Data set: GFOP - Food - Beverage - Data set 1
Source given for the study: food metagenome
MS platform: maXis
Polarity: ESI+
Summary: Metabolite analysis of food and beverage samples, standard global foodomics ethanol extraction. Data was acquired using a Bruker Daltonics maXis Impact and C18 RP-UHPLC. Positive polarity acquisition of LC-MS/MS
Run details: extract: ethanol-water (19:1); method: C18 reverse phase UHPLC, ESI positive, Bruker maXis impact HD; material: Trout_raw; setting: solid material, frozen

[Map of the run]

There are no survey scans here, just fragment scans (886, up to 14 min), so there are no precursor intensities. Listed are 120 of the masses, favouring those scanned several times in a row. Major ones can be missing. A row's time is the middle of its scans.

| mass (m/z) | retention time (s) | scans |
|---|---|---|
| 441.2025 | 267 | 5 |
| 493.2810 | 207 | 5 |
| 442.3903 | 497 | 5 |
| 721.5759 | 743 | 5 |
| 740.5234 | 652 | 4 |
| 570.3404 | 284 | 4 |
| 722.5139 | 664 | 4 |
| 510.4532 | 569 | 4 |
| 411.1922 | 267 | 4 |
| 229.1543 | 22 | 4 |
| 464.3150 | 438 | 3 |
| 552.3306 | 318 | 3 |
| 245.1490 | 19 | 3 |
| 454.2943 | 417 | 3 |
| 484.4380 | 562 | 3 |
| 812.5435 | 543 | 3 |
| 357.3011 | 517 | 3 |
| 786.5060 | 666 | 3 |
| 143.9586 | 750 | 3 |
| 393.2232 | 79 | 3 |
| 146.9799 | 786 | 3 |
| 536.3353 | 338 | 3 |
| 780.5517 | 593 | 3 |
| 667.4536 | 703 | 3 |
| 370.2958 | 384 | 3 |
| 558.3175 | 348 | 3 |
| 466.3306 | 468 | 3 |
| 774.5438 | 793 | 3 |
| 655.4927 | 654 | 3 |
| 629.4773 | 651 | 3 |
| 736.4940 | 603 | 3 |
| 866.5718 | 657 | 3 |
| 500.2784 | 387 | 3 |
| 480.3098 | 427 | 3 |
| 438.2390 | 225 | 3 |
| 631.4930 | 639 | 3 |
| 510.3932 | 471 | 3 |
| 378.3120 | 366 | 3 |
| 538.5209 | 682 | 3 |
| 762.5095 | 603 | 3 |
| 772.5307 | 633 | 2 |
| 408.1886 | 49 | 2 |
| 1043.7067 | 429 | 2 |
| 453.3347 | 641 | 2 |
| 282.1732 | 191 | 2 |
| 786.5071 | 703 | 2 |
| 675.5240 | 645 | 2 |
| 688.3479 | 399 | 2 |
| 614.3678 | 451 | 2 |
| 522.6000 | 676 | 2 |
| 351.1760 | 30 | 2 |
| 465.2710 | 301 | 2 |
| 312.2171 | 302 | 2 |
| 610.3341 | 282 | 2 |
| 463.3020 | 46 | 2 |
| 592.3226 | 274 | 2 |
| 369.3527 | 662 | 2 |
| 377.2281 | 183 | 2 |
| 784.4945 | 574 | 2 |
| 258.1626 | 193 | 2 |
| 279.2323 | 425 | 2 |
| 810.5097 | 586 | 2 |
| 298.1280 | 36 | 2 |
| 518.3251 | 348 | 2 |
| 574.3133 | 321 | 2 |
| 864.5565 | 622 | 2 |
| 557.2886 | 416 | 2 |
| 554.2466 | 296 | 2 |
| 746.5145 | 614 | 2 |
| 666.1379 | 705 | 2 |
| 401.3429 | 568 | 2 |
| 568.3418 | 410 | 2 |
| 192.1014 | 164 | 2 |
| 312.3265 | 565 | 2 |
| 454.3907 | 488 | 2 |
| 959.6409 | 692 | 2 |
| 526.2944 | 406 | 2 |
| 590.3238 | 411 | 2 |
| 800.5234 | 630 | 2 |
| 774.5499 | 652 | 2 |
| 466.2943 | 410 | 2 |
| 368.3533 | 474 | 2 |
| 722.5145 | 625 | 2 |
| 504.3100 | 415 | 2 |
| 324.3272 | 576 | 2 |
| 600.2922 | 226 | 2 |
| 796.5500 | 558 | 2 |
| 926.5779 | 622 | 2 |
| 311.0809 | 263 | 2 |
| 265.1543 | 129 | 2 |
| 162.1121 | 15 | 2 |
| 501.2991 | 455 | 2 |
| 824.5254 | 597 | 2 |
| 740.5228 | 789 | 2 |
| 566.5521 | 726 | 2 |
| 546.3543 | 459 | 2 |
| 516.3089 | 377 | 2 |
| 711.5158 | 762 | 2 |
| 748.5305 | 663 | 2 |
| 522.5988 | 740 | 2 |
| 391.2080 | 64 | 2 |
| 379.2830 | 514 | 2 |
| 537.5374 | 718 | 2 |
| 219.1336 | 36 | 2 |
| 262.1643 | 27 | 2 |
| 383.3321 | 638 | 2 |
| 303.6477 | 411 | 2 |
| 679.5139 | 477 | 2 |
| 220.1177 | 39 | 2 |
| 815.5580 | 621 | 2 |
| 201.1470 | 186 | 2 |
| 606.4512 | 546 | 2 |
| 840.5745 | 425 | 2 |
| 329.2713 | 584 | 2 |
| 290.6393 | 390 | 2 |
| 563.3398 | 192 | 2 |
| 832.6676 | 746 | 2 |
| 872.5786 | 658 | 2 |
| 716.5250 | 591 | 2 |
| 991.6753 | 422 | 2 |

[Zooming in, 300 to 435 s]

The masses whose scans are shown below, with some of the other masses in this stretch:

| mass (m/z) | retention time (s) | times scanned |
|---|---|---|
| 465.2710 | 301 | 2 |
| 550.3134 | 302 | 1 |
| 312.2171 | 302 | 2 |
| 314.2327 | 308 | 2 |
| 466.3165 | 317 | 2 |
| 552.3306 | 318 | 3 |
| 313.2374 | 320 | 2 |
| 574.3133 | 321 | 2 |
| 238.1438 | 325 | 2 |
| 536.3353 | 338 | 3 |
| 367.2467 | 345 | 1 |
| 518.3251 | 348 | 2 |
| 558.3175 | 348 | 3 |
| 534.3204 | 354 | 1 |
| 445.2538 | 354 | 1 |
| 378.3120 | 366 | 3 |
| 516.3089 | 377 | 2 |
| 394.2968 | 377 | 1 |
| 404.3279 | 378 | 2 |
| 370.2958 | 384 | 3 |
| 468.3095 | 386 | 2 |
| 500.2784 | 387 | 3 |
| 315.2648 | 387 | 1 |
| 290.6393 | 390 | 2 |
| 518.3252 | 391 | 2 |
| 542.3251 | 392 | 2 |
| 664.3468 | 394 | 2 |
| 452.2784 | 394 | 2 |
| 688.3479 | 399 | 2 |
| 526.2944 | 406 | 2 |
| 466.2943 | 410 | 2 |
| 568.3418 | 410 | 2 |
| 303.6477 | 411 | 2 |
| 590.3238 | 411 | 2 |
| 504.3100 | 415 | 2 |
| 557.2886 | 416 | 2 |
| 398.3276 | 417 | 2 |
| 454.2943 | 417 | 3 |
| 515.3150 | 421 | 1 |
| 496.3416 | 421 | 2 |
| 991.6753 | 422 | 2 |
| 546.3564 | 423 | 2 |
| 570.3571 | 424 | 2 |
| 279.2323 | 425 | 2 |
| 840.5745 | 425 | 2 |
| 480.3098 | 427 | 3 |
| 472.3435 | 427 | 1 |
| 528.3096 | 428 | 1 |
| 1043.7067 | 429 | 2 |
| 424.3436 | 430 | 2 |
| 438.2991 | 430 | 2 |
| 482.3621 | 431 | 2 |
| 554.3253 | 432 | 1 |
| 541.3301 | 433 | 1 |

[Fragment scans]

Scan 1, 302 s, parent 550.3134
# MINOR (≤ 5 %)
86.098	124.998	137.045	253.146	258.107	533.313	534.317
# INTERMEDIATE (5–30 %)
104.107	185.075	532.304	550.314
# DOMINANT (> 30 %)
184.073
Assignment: Ion C26H49NO9P+, likely [M+H]+ of C26H48NO9P; structure open. (p = 0.88).
Peaks:
- 550.314 = C26H49NO9P+ precursor
- 532.304 = C26H47NO8P+ (loss of H2O)
- 104.107 = C5H14NO+

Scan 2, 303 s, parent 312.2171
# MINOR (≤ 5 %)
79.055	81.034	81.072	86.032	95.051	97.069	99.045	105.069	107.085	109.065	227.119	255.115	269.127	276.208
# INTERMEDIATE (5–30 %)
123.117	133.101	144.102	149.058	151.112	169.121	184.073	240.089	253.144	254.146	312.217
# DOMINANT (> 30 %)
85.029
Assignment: [M+H]+ of CAR 10:2, C17H29NO4 (rule-based lipid annotation). Double-bond position and branching are not determined.
Peaks:
- 312.217 = C17H30NO4+ precursor
- 253.144 = C14H21O4+ (loss of C3H9N)
- 169.121 = C10H17O2+ (loss of C7H13NO2)
- 151.112 = C10H15O+ (loss of C7H15NO3)
- 144.102 = C7H14NO2+ (loss of C10H16O2)
- 133.101 = C10H13+ (loss of C7H17NO4)
- 123.117 = C9H15+ (loss of C8H15NO4)
- 85.029 = C4H5O2+
- 81.034 = C5H5O+

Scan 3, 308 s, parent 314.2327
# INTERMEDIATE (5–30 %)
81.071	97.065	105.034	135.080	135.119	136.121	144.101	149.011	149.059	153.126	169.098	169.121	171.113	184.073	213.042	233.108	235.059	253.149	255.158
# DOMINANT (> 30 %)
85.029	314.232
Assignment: Lipid: CAR 10:1 (C17H31NO4, [M+H]+). The chain is known only by its carbons and double bonds.
Peaks:
- 314.232 = C17H32NO4+ precursor
- 255.158 = C14H23O4+ (loss of C3H9N)
- 169.121 = C10H17O2+ (loss of C7H15NO2)
- 149.059 = C9H9O2+
- 135.080 = C9H11O+
- 105.034 = C7H5O+
- 97.065 = C6H9O+
- 85.029 = C4H5O2+

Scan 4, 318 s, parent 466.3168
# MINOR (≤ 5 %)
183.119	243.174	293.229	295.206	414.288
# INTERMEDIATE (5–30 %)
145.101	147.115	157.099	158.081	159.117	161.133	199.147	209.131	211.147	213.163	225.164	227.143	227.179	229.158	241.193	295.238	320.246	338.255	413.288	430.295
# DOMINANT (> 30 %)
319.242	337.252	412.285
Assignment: Tentative: glycocholic acid (C26H43NO6, [M+H]+), CC(CCC(=O)NCC(=O)O)C1CCC2C3C(O)CC4CC(O)CCC4(C)C3CC(O)C12C, or a close isomer. Ambiguous: glycohyocholic acid (CC(CCC(=O)NCC(=O)O)C1CCC2C3C(O)C(O)C4CC(O)CCC4(C)C3CCC12C) fits too.
Peaks:
- 412.285 = C26H38NO3+ (loss of 3 H2O)
- 337.252 = C24H33O+
- 319.242 = C24H31+
- 243.174 = C17H23O+
- 229.158 = C16H21O+
- 227.179 = C17H23+
- 227.143 = C16H19O+
- 225.164 = C17H21+
- 213.163 = C16H21+
- 211.147 = C16H19+
- 161.133 = C12H17+
- 159.117 = C12H15+
- 158.081 = C7H12NO3+
- 145.101 = C11H13+

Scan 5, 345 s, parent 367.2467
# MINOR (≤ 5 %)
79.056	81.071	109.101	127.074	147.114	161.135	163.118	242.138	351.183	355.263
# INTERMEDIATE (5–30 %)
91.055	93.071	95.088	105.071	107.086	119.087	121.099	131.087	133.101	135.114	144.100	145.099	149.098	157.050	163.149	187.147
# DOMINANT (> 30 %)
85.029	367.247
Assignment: A weak lead: FA 19:1;O3, C19H36O5, [M+Na]+. This ion alone may not settle the call. (p = 0.59).
Peaks:
- 367.247 = C19H36NaO5+ precursor
- 187.147 = C14H19+
- 163.149 = C12H19+
- 157.050 = C7H9O4+
- 133.101 = C10H13+
- 127.074 = C5H12NaO2+
- 109.101 = C8H13+
- 107.086 = C8H11+
- 105.071 = C8H9+
- 93.071 = C7H9+
- 91.055 = C7H7+
- 85.029 = C4H5O2+

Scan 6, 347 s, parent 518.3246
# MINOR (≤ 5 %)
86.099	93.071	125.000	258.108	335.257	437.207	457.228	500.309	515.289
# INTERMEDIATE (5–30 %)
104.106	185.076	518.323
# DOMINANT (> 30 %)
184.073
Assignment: Lipid: LPC 18:3 (C26H48NO7P, [M+H]+).
Peaks:
- 518.323 = C26H49NO7P+ precursor
- 104.106 = C5H14NO+

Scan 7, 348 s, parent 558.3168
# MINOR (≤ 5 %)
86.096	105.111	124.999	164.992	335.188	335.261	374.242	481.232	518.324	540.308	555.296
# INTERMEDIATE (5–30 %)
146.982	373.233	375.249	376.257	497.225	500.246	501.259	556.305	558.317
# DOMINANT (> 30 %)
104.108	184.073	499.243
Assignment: [M+Na]+ of PC 18:1, C26H50NO8P. (p = 0.93).
Peaks:
- 558.317 = C26H50NNaO8P+ precursor
- 540.308 = C26H48NNaO7P+ (loss of H2O)
- 501.259 = C23H43NaO8P+ (loss of C3H7N)
- 499.243 = C23H41NaO8P+ (loss of C3H9N)
- 376.257 = C17H40NNaO4P+ (loss of C9H10O4)
- 375.249 = C21H36NaO4+ (loss of C5H14NO4P)
- 374.242 = C17H38NNaO4P+ (loss of C9H12O4)
- 146.982 = C2H5NaO4P+
- 104.108 = C5H14NO+

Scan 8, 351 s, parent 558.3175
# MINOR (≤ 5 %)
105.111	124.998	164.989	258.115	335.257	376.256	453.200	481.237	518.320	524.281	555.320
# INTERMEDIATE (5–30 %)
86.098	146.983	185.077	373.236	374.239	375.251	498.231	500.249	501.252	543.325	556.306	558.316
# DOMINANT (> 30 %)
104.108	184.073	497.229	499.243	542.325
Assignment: Composition C26H50NNaO8P+; not identified further. (p = 0.94).
Peaks:
- 558.316 = C26H50NNaO8P+ precursor
- 499.243 = C23H41NaO8P+ (loss of C3H9N)
- 375.251 = C21H36NaO4+ (loss of C5H14NO4P)
- 146.983 = C2H5NaO4P+
- 104.108 = C5H14NO+

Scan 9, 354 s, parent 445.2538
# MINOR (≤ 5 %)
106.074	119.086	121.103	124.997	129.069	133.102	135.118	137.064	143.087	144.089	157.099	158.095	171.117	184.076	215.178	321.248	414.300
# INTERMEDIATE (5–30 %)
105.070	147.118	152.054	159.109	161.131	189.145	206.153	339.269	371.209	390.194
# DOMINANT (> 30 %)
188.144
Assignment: Fragments with one fitting formula: 147.118 C11H15+, 105.070 C8H9+. No confident formula. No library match.

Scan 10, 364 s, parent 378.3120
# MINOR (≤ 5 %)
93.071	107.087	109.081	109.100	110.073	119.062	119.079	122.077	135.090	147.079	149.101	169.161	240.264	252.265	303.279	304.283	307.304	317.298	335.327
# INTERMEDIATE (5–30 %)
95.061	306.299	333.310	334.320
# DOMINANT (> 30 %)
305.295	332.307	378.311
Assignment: Ion C22H40N3O2+, likely [M+H]+ of C22H39N3O2; structure open. (p = 0.97).
Candidates for C22H39N3O2 [M+H]+, with the chance of each:
- CCCCCCCCCCCCCCCC1NC(C(=O)O)Cc2[nH]cnc21 (in silico): 19%
- something else: 81%
Peaks:
- 378.311 = C22H40N3O2+ precursor
- 334.320 = C21H40N3+ (loss of CO2)
- 332.307 = C21H38N3+ (loss of CH2O2)
- 305.295 = C20H37N2+ (loss of C2H3NO2)
- 95.061 = C5H7N2+

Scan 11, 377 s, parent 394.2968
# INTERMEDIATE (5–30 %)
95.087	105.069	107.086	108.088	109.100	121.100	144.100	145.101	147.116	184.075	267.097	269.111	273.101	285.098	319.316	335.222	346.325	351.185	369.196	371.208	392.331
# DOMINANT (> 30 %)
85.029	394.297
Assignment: Ion formula probably C23H40NO4+. (p = 0.83).
Peaks:
- 394.297 = C23H40NO4+ precursor
- 335.222 = C20H31O4+ (loss of C3H9N)
- 147.116 = C11H15+
- 109.100 = C8H13+
- 107.086 = C8H11+
- 85.029 = C4H5O2+

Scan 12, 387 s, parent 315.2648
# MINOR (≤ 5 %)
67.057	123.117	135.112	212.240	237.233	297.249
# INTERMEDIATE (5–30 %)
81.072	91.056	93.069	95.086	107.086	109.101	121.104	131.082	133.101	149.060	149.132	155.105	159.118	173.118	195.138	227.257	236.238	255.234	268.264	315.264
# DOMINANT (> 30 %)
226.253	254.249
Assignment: Fragments with one fitting formula: 173.118 C9H17O3+, 109.101 C8H13+, 107.086 C8H11+, 95.086 C7H11+. Formula candidates: C17H35N2O3+, score 0.43. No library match.

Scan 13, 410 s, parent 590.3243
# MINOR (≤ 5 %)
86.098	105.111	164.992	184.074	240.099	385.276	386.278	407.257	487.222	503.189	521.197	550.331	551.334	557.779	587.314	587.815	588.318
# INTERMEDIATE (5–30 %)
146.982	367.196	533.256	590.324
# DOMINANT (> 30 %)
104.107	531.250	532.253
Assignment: A weak lead: LPC 22:6, C30H50NO7P, [M+Na]+. (p = 0.63).
Peaks:
- 531.250 = C27H41NaO7P+ (loss of C3H9N)
- 385.276 = C25H37O3+
- 146.982 = C2H5NaO4P+
- 104.107 = C5H14NO+

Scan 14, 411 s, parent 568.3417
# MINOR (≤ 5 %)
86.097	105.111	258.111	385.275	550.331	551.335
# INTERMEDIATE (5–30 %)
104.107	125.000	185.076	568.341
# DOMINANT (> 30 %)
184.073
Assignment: Elutes with scan 13, and together they fit one molecule, C30H50NO7P, as [M+Na]+ there and [M+H]+ here. LPC 22:6, C30H50NO7P, [M+H]+; lysophosphatidylcholine by its class-specific fragments.
Peaks:
- 568.341 = C30H51NO7P+ precursor
- 550.331 = C30H49NO6P+ (loss of H2O)
- 125.000 = C2H6O4P+
- 104.107 = C5H14NO+

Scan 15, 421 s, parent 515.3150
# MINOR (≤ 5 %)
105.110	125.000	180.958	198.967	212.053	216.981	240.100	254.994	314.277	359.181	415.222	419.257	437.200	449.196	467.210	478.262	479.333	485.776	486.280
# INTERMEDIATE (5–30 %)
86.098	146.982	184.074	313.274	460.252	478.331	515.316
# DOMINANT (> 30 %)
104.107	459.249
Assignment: Losses from the precursor: C4H8 to 459.249. Fragments with one fitting formula: 104.107 C5H14NO+, 86.098 C5H12N+. Possible markers: 104.107 (choline). No confident formula. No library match.

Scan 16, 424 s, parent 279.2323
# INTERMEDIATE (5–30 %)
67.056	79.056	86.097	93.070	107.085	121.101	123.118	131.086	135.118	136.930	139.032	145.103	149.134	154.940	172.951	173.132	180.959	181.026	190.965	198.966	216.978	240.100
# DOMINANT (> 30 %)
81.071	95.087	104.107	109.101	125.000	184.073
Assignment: Fragments with one fitting formula: 135.118 C10H15+, 123.118 C9H15+, 121.101 C9H13+, 109.101 C8H13+, 107.085 C8H11+, 95.087 C7H11+, 93.070 C7H9+, 86.097 C5H12N+, 81.071 C6H9+. No confident formula. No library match.

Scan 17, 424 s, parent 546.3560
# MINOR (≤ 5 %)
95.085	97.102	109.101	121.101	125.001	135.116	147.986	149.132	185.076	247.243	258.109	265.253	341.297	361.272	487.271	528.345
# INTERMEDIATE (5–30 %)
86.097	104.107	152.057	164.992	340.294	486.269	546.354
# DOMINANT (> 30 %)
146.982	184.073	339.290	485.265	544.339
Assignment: Composition C28H53NO7P+; not identified further.

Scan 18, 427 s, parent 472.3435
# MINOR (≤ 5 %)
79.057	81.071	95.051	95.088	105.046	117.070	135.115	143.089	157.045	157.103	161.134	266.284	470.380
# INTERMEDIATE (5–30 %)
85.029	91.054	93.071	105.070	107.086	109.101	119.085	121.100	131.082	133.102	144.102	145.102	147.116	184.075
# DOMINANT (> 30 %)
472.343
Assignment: Fragments with one fitting formula: 145.102 C11H13+, 133.102 C10H13+, 117.070 C9H9+, 109.101 C8H13+, 107.086 C8H11+, 105.070 C8H9+, 91.054 C7H7+, 85.029 C4H5O2+. Possible markers: 91.054 (benzyl or tropylium). No confident formula. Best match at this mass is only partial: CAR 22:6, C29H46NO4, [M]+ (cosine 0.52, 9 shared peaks).

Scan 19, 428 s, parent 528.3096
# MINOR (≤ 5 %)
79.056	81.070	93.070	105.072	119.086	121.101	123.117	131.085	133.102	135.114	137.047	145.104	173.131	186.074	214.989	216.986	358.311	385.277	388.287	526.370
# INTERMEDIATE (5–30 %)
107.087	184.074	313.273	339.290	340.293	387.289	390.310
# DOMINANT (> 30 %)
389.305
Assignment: Ion formula probably C27H47NO7P+. (p = 0.68).
Peaks:
- 389.305 = C25H41O3+ (loss of C2H6NO4P)
- 388.287 = C24H38NO3+ (loss of C3H9O4P)
- 387.289 = C25H39O3+ (loss of C2H8NO4P)
- 358.311 = C24H40NO+ (loss of C3H7O6P)
- 339.290 = C21H39O3+ (loss of C6H8NO4P)
- 313.273 = C19H37O3+
- 133.102 = C10H13+
- 93.070 = C7H9+

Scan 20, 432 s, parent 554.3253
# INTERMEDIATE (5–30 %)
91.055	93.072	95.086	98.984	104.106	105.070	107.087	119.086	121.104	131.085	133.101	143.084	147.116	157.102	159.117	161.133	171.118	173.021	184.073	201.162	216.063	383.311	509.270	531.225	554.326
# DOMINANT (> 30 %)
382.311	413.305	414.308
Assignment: Ion formula probably C29H49NO7P+. (p = 0.80). Likely class: Glycerophospholipids.
Peaks:
- 554.326 = C29H49NO7P+ precursor
- 509.270 = C27H42O7P+ (loss of C2H7N)
- 413.305 = C27H41O3+ (loss of C2H8NO4P)
- 216.063 = C5H15NO6P+
- 173.021 = C3H10O6P+
- 161.133 = C12H17+
- 159.117 = C12H15+
- 157.102 = C12H13+
- 147.116 = C11H15+
- 133.101 = C10H13+
- 131.085 = C10H11+
- 119.086 = C9H11+
- 105.070 = C8H9+
- 104.106 = C5H14NO+
- 98.984 = H4O4P+
- 95.086 = C7H11+
- 91.055 = C7H7+

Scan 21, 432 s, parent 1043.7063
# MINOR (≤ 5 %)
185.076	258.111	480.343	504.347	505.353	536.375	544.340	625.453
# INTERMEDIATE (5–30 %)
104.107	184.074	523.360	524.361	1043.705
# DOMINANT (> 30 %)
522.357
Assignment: Composition C52H105N2O14P2+; not identified further. Some main peaks are unassigned, so the spectrum may be mixed.

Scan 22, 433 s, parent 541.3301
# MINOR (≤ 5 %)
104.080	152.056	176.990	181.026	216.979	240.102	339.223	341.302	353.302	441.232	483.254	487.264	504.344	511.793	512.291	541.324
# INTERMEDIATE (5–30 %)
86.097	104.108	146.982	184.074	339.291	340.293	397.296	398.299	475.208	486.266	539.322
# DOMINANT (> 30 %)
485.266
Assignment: Losses from the precursor: C4H8 to 485.266. Fragments with one fitting formula: 104.108 C5H14NO+, 86.097 C5H12N+. Possible markers: 104.108 (choline). No confident formula. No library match.

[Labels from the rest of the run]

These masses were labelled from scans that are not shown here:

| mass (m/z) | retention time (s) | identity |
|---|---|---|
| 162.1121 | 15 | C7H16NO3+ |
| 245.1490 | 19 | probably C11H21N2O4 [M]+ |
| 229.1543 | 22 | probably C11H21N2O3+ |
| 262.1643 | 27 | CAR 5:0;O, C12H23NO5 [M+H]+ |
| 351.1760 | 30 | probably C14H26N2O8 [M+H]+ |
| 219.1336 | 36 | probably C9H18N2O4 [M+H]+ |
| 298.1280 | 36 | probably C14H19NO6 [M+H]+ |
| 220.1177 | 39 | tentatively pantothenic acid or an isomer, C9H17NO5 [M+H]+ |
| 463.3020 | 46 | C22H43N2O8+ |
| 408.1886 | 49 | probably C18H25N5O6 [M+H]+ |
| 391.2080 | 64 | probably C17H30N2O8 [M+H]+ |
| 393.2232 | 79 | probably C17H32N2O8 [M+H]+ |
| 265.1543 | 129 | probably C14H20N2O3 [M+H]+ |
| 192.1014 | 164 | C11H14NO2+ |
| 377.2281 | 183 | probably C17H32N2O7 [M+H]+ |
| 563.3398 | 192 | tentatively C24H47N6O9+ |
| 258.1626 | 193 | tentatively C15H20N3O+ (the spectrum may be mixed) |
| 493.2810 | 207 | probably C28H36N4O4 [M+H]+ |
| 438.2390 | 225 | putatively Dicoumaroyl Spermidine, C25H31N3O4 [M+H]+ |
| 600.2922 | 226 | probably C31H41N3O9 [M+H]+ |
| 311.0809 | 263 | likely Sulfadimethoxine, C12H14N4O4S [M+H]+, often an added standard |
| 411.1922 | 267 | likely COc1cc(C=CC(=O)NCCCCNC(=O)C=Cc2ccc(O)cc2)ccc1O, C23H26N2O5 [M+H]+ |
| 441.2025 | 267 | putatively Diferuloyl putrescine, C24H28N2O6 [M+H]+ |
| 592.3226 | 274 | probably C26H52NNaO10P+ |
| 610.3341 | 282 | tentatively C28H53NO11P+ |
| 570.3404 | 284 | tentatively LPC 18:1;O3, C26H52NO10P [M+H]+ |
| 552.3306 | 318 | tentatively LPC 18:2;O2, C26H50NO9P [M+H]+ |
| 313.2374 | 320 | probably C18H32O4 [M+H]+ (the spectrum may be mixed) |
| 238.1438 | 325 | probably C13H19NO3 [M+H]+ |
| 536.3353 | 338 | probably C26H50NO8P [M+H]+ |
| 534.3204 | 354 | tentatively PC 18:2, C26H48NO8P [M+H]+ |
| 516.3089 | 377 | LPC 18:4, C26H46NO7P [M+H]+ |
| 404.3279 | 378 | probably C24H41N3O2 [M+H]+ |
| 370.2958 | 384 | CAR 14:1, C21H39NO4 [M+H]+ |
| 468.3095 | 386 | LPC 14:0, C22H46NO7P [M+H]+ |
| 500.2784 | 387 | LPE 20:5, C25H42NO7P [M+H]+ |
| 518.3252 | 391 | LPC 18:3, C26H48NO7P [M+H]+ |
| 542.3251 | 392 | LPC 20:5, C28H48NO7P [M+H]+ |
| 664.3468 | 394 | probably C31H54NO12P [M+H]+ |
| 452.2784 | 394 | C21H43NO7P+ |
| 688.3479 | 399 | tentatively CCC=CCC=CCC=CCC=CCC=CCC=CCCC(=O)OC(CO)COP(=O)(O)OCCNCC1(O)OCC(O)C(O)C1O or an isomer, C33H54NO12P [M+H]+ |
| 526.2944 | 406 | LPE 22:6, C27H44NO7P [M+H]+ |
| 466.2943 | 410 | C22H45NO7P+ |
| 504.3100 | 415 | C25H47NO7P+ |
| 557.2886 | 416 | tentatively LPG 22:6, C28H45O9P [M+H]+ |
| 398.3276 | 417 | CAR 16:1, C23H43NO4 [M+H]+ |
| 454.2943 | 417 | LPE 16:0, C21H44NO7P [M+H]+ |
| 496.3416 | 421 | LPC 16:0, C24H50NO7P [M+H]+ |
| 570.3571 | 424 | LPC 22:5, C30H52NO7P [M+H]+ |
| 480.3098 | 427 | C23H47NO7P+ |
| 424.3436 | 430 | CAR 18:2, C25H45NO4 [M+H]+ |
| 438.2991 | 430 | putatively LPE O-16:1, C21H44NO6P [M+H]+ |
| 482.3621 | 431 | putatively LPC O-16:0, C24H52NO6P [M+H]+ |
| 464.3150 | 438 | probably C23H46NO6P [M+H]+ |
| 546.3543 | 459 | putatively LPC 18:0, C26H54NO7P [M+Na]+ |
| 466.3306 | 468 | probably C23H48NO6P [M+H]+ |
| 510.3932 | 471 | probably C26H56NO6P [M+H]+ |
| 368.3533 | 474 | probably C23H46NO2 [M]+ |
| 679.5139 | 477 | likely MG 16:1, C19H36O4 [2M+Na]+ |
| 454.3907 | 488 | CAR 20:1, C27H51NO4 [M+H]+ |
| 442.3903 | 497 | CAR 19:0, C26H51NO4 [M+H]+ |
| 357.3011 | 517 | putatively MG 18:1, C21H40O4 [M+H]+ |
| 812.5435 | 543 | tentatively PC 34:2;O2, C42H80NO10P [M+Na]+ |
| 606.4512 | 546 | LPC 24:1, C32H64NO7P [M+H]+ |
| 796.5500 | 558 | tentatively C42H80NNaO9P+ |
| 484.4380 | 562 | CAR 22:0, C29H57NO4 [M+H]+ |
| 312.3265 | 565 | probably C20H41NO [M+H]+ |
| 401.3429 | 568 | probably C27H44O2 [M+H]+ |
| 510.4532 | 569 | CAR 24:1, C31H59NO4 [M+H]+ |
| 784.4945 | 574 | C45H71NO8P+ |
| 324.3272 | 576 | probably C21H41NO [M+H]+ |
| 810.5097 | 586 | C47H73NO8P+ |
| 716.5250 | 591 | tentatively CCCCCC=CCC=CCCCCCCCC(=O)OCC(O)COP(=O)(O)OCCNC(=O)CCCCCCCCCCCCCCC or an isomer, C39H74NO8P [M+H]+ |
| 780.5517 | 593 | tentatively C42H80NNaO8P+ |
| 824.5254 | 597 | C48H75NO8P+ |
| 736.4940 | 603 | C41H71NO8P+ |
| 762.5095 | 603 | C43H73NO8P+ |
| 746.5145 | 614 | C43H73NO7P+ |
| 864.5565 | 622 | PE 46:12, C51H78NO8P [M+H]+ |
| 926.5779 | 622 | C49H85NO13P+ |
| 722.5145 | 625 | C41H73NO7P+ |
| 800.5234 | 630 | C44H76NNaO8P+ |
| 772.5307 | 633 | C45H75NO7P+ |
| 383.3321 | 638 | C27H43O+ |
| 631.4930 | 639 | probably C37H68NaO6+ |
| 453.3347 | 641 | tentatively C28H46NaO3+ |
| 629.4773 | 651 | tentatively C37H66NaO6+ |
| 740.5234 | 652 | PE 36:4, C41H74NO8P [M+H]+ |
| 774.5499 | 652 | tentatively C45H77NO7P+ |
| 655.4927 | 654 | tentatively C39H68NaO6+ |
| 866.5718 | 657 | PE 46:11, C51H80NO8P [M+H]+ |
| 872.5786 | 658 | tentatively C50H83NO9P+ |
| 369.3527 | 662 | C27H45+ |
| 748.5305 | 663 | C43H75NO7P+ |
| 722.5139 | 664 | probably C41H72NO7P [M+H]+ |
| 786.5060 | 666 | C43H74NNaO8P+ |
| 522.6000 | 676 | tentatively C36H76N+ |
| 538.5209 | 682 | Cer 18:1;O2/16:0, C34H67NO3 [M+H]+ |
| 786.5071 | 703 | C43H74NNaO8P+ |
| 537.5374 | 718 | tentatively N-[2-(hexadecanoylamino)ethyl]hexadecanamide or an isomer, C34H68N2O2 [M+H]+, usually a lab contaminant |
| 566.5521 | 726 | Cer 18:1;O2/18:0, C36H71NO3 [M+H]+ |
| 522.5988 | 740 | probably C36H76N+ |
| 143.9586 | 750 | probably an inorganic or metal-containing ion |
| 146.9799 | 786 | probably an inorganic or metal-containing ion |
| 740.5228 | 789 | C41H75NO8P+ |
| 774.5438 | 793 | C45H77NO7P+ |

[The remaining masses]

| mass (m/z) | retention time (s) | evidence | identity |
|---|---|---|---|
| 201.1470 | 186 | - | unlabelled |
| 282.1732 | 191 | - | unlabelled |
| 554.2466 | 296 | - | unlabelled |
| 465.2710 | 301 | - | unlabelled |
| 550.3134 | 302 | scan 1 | probably C26H48NO9P [M+H]+ |
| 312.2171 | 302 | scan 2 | CAR 10:2, C17H29NO4 [M+H]+ |
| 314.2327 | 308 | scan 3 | CAR 10:1, C17H31NO4 [M+H]+ |
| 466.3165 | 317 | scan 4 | tentatively glycocholic acid or an isomer, C26H43NO6 [M+H]+ |
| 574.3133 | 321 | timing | probably [M+Na]+ of the molecule that gives 552.3306 (tentatively LPC 18:2;O2) |
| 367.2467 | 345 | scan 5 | tentatively FA 19:1;O3, C19H36O5 [M+Na]+ |
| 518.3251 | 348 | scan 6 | LPC 18:3, C26H48NO7P [M+H]+ |
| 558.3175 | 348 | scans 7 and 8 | PC 18:1, C26H50NO8P [M+Na]+ |
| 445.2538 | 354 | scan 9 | unlabelled |
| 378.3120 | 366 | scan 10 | probably C22H39N3O2 [M+H]+ |
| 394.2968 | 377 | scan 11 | tentatively C23H40NO4+ |
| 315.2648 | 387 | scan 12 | unlabelled |
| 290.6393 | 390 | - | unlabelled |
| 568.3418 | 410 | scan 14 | LPC 22:6, C30H50NO7P [M+H]+ |
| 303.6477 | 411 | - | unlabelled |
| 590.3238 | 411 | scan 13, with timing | probably [M+Na]+ of the molecule that gives 568.3418 (LPC 22:6) |
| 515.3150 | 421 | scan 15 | unlabelled |
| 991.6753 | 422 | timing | probably [2M+H]+ of the molecule that gives 496.3416 (LPC 16:0) |
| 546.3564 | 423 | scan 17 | probably C28H53NO7P+ |
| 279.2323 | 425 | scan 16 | unlabelled |
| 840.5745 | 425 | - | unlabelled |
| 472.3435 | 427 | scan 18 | unlabelled |
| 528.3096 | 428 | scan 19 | tentatively C27H47NO7P+ |
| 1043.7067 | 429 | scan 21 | probably C52H105N2O14P2+ (the spectrum may be mixed) |
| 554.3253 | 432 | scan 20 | tentatively C29H49NO7P+ |
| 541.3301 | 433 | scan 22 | unlabelled |
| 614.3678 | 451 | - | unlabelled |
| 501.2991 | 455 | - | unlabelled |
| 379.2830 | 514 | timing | probably [M+Na]+ of the molecule that gives 357.3011 (putatively MG 18:1) |
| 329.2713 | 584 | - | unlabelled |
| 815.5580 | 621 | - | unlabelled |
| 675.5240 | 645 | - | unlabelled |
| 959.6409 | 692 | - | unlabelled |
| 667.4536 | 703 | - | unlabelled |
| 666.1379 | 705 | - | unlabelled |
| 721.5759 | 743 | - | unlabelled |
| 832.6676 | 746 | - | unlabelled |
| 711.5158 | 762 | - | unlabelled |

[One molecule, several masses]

- At 318 s, 2 masses probably come from one molecule, tentatively LPC 18:2;O2 (C26H50NO9P): 552.3306 [M+H]+ and 574.3133 [M+Na]+.
- At 410 s, 2 masses probably come from one molecule, LPC 22:6 (C30H50NO7P): 568.3418 [M+H]+ and 590.3238 [M+Na]+.
- At 421 s, 2 masses probably come from one molecule, LPC 16:0 (C24H50NO7P): 496.3416 [M+H]+ and 991.6753 [2M+H]+.
- At 517 s, 2 masses probably come from one molecule, putatively MG 18:1 (C21H40O4): 357.3011 [M+H]+ and 379.2830 [M+Na]+.